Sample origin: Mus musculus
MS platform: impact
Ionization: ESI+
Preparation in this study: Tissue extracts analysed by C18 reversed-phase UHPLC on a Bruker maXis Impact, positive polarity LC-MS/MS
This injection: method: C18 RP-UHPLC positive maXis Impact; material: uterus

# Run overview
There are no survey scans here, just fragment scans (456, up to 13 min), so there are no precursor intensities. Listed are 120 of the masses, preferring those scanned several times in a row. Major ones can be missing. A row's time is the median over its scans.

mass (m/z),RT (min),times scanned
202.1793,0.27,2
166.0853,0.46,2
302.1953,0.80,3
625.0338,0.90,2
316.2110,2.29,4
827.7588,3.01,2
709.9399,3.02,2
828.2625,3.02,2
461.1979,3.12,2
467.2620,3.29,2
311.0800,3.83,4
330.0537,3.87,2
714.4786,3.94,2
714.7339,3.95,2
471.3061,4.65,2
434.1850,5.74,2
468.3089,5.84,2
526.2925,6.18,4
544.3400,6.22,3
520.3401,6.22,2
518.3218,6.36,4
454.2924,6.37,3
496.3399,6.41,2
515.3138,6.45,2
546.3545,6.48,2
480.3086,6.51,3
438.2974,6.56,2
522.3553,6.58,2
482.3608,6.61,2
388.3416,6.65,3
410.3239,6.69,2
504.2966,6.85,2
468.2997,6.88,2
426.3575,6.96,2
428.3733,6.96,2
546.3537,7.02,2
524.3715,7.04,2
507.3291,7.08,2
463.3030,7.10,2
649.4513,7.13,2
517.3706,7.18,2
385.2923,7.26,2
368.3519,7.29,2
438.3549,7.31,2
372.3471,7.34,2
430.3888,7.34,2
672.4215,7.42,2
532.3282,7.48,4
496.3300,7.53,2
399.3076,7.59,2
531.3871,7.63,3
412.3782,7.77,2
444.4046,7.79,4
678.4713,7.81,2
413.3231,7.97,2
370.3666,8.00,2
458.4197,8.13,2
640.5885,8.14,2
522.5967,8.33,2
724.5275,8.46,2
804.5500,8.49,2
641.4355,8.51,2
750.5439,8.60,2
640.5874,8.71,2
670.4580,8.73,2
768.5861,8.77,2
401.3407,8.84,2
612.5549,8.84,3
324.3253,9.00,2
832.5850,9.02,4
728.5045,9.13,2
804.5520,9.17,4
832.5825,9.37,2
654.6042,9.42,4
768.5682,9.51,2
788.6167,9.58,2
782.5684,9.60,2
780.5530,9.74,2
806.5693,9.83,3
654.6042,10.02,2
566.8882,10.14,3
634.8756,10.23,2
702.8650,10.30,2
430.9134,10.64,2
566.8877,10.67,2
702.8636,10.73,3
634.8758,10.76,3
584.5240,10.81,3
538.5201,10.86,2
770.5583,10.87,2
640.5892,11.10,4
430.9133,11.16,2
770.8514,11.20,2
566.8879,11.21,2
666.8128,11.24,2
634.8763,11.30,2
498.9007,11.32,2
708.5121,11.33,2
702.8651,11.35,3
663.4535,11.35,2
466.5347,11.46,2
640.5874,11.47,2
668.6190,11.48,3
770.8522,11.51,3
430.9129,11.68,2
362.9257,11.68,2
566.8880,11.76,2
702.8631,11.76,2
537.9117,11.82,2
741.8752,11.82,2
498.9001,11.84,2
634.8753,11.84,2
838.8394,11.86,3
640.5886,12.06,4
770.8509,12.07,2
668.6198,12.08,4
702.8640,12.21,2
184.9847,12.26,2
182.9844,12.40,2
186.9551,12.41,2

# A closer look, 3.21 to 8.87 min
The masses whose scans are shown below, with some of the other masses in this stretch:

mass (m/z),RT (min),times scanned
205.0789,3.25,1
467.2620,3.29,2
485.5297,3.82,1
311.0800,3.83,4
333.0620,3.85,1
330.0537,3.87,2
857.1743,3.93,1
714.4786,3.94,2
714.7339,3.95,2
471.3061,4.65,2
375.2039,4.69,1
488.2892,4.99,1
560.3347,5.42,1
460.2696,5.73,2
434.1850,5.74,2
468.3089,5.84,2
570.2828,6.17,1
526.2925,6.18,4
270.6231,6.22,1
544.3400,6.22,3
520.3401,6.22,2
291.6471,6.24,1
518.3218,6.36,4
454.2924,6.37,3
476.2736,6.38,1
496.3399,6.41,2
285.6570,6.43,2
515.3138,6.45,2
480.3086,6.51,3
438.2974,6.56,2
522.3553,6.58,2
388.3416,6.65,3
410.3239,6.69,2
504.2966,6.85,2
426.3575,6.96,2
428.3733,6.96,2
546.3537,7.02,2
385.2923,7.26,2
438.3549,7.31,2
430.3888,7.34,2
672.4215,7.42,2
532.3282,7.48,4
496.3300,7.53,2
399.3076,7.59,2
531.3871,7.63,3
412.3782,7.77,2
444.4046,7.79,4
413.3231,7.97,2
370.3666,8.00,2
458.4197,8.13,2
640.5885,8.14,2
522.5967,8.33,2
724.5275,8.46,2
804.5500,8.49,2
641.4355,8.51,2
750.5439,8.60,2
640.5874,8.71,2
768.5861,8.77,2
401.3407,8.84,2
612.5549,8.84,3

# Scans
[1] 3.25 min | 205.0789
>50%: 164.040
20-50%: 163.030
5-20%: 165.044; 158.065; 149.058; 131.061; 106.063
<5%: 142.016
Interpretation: C11H13N2S+; most likely C11H12N2S as [M+H]+. No structure assigned. A better scan would help confirm this.
Peaks:
- m/z 164.040 C8H8N2S+•

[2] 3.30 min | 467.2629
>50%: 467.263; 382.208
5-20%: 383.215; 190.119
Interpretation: Ion formula probably C24H36N4NaO4+.
Peaks:
- m/z 190.119 C7H16N3O3+
- m/z 382.208 C20H29N3NaO3+
- m/z 467.263 precursor
Structure candidates for C24H36N4O4 [M+Na]+, most likely first:
- CCCNC(=O)N(C)CC1Oc2ncc(C3=CCCC3)cc2C(=O)N(C(C)CO)CC1C 0.07
- CC(C)NC(=O)N1CCC(CC(=O)O)C(CCN2CC3CC(C2)c2cccc(=O)n2C3)C1 0.04
- none of these 0.89

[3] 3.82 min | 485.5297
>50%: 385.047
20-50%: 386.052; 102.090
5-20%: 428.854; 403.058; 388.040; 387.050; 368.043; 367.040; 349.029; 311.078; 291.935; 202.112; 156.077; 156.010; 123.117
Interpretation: Likely inorganic or metal-containing ion. A better scan would help confirm this.

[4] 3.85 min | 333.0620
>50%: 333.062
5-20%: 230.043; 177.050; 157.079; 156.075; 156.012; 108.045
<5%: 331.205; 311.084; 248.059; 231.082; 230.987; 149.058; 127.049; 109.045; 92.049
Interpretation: [M+Na]+ of C12H14N4O4S; probably Sulfadimethoxine, COc1cc(NS(=O)(=O)c2ccc(N)cc2)nc(OC)n1 or a near isomer.
Peaks:
- m/z 92.049 C6H6N+
- m/z 127.049 C5H7N2O2+
- m/z 156.012 C6H6NO2S+
- m/z 177.050 C6H8N3NaO2+•
- m/z 248.059 C10H13N2NaO2S+•
- m/z 333.062 precursor
Structure candidates for C12H14N4O4S [M+Na]+, most likely first:
- Sulfadimethoxine, COc1cc(NS(=O)(=O)c2ccc(N)cc2)nc(OC)n1 0.36
- Sulfadoxine, COc1ncnc(NS(=O)(=O)c2ccc(N)cc2)c1OC 0.04
- none of these 0.60

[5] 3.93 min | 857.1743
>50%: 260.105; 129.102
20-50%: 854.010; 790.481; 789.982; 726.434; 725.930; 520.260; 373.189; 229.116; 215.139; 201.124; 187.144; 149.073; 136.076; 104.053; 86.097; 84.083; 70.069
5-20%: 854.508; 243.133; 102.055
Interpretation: Fragments with one fitting formula: 136.076 C8H10NO+, 129.102 C6H13N2O+, 102.055 C4H8NO2+, 86.097 C5H12N+. Often a marker: 136.076 (tyrosine immonium), 86.097 (leucine or isoleucine immonium); isomers are possible. Formula: undetermined. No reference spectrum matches.

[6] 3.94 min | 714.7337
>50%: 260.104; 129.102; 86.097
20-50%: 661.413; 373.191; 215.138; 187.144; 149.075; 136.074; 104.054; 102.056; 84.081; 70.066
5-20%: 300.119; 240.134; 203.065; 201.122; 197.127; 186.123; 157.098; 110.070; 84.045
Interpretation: Fragments with one fitting formula: 129.102 C6H13N2O+, 102.056 C4H8NO2+. Formula: undetermined. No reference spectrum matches.

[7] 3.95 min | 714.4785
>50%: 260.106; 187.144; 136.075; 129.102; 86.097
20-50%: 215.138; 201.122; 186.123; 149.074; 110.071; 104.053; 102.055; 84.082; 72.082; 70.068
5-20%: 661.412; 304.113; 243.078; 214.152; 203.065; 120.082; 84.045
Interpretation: Fragments with one fitting formula: 136.075 C8H10NO+, 129.102 C6H13N2O+, 102.055 C4H8NO2+, 86.097 C5H12N+, 84.045 C4H6NO+. Often a marker: 136.075 (tyrosine immonium), 86.097 (leucine or isoleucine immonium), 84.045 (glutamate or glutamine fragment); isomers are possible. Formula: undetermined. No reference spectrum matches.

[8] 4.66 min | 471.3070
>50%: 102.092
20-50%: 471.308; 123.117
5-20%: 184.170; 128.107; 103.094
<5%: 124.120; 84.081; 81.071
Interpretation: Ion formula probably C24H43N2O7+.
Peaks:
- m/z 102.092 C5H12NO+
- m/z 123.117 C9H15+
- m/z 128.107 C7H14NO+
- m/z 184.170 C11H22NO+
- m/z 471.308 precursor

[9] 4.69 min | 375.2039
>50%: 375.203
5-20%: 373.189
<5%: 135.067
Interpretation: Ion formula C22H28N2NaO2+; adduct and structure open. Another ion of the same compound would help confirm this.

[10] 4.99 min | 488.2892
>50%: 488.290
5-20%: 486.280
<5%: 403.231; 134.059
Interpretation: Ion formula probably C28H39N3NaO3+. A better scan would help confirm this.

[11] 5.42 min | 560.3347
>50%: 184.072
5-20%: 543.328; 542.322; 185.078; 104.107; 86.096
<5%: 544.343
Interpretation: Likely the lipid LPC 20:4;O (C28H50NO8P, [M+H]+).
Peaks:
- m/z 86.096 C5H12N+
- m/z 104.107 C5H14NO+
- m/z 542.322 C28H49NO7P+
- m/z 543.328 C28H50NO7P+•

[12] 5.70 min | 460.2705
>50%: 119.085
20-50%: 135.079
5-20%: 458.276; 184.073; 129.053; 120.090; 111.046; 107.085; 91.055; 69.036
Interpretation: Fragments with one fitting formula: 119.085 C9H11+, 107.085 C8H11+, 91.055 C7H7+. Formula: undetermined. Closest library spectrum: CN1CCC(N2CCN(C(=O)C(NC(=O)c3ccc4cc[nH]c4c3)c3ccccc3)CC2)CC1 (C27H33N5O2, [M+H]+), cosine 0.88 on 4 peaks; too weak to name it.

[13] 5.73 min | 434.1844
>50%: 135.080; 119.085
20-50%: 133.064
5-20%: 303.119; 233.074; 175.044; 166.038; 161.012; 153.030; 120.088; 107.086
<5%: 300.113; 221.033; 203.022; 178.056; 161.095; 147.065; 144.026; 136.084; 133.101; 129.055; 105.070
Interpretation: Fragments with one fitting formula: 119.085 C9H11+, 107.086 C8H11+. Formula: undetermined. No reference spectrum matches.

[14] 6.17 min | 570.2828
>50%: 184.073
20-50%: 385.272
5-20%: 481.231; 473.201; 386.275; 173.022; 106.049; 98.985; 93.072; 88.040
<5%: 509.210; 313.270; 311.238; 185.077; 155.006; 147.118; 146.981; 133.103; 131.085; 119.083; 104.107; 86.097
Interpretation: Likely the lipid LPS 22:6 (C28H44NO9P, [M+H]+).
Peaks:
- m/z 86.097 C5H12N+
- m/z 88.040 C3H6NO2+
- m/z 98.985 H4O4P+
- m/z 104.107 C5H14NO+
- m/z 106.049 C3H8NO3+
- m/z 131.085 C10H11+
- m/z 173.022 C3H10O6P+

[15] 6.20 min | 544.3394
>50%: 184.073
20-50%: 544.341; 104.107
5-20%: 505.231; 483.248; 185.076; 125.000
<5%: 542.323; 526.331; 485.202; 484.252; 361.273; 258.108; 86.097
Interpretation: Likely the lipid LPC 20:4 (C28H50NO7P, [M+H]+).
Peaks:
- m/z 104.107 C5H14NO+
- m/z 125.000 C2H6O4P+
- m/z 544.341 precursor

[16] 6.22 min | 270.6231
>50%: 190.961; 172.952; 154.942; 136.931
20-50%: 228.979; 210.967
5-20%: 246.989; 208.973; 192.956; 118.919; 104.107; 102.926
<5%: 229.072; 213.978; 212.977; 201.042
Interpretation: Likely inorganic or metal-containing ion.

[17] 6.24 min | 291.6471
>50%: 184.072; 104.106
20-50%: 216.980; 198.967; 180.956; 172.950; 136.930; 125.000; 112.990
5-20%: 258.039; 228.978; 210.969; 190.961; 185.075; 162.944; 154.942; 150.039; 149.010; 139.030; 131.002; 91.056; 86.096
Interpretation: Fragments with one fitting formula: 86.096 C5H12N+. Formula: undetermined. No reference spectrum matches.

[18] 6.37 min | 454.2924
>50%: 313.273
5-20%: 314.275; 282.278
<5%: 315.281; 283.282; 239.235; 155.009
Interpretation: LPE 16:0, C21H44NO7P, [M+H]+; lysophosphatidylethanolamine by its class-specific fragments.
Peaks:
- m/z 282.278 C18H36NO+
- m/z 313.273 C19H37O3+

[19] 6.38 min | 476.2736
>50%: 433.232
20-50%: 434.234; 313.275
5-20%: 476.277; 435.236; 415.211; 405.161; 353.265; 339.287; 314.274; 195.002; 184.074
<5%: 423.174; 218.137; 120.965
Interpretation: Comes out with scan 18, and the two masses fit one molecule, C21H44NO7P, as [M+H]+ there and [M+Na]+ here. Likely the lipid LPE 16:0 (C21H44NO7P, [M+Na]+).
Peaks:
- m/z 195.002 C3H9NaO6P+
- m/z 339.287 C19H40NaO3+
- m/z 353.265 C19H38NaO4+
- m/z 433.232 C19H39NaO7P+
- m/z 476.277 precursor

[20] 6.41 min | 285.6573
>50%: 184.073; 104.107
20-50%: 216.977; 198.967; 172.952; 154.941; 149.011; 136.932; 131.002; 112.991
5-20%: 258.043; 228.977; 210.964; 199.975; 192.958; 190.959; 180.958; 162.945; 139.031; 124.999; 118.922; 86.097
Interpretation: Likely inorganic or metal-containing ion. A better scan would help confirm this.

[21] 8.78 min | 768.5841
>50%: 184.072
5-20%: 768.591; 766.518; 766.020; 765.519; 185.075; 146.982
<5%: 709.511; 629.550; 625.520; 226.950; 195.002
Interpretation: Ion formula probably C44H81NO7P+. The selected precursor is its M+2 isotope peak.

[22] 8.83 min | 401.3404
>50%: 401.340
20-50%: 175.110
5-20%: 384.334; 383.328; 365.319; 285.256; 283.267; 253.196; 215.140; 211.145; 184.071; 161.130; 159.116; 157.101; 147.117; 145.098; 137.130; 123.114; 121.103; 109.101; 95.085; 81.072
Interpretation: Losses from the precursor: H2O to 383.328, 2 H2O to 365.319. Fragments with one fitting formula: 159.116 C12H15+, 157.101 C12H13+, 147.117 C11H15+, 109.101 C8H13+, 95.085 C7H11+. Formula: undetermined. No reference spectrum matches.

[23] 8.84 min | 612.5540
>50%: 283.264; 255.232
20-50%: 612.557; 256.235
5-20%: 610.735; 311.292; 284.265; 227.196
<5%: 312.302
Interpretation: Formula candidates: C37H74NO5+ 0.36. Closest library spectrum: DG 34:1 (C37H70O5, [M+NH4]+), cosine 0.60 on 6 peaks; too weak to name it.

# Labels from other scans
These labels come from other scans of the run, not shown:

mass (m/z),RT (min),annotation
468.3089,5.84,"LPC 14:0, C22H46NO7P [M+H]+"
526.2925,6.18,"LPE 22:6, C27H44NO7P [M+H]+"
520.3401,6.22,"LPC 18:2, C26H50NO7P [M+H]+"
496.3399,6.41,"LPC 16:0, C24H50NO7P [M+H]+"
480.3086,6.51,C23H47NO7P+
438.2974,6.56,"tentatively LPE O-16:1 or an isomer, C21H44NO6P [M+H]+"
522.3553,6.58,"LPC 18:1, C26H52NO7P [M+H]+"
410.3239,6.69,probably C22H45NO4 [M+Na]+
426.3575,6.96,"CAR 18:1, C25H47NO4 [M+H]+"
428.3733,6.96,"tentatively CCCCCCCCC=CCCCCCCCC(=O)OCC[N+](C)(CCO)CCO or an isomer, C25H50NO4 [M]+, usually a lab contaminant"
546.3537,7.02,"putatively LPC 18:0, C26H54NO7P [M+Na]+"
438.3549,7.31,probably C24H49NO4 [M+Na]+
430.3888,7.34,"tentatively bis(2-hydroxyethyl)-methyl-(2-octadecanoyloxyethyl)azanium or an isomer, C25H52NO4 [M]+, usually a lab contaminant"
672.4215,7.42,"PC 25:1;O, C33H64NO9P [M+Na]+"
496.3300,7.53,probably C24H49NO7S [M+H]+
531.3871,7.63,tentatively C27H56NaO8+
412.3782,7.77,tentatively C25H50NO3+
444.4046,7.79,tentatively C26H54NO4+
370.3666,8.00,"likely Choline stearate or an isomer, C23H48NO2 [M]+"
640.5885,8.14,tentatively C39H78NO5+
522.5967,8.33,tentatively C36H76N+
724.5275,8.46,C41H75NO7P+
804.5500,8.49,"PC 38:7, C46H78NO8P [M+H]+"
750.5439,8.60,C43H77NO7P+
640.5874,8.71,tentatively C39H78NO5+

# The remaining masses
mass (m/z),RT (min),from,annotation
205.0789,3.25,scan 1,probably C11H12N2S [M+H]+
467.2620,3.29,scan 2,tentatively C24H36N4NaO4+
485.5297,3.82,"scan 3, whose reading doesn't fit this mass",unlabelled
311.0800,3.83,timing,"probably [M+H]+ of the molecule that gives 333.0620 (likely Sulfadimethoxine or an isomer), often an added standard"
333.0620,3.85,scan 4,"likely Sulfadimethoxine or an isomer, C12H14N4O4S [M+Na]+, often an added standard"
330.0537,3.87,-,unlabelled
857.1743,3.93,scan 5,unlabelled
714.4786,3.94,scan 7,unlabelled
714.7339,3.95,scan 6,unlabelled
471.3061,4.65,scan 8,tentatively C24H43N2O7+
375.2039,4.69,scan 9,probably C22H28N2NaO2+
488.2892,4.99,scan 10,tentatively C28H39N3NaO3+
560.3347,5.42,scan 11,"likely LPC 20:4;O, C28H50NO8P [M+H]+"
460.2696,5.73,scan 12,unlabelled
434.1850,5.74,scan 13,unlabelled
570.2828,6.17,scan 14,"likely LPS 22:6, C28H44NO9P [M+H]+"
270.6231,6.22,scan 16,probably an inorganic or metal-containing ion
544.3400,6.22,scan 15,"likely LPC 20:4, C28H50NO7P [M+H]+"
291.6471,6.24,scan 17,unlabelled
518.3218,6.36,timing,probably [M+Na]+ of the molecule that gives 496.3399 (LPC 16:0)
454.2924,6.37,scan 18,"LPE 16:0, C21H44NO7P [M+H]+"
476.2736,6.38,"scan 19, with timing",probably [M+Na]+ of the molecule that gives 454.2924 (LPE 16:0)
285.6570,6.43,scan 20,probably an inorganic or metal-containing ion
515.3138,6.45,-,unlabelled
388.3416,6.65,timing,probably [M+H]+ of the molecule that gives 410.3239 (C22H45NO4)
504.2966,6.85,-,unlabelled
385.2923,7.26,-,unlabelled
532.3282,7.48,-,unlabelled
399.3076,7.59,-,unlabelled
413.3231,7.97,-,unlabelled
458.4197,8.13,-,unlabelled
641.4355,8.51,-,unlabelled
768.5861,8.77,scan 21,perhaps an isotope peak of C44H81NO7P+
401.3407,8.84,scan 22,unlabelled
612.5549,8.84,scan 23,unlabelled

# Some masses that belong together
- At 3.85 min, 2 masses probably come from one molecule, likely Sulfadimethoxine or an isomer (C12H14N4O4S), often an added standard: 333.0620 [M+Na]+ and 311.0800 [M+H]+.
- At 6.37 min, 2 masses probably come from one molecule, LPE 16:0 (C21H44NO7P): 454.2924 [M+H]+ and 476.2736 [M+Na]+.
- At 6.41 min, 2 masses probably come from one molecule, LPC 16:0 (C24H50NO7P): 496.3399 [M+H]+ and 518.3218 [M+Na]+.
- At 6.69 min, 2 masses probably come from one molecule, C22H45NO4: 410.3239 [M+Na]+ and 388.3416 [M+H]+.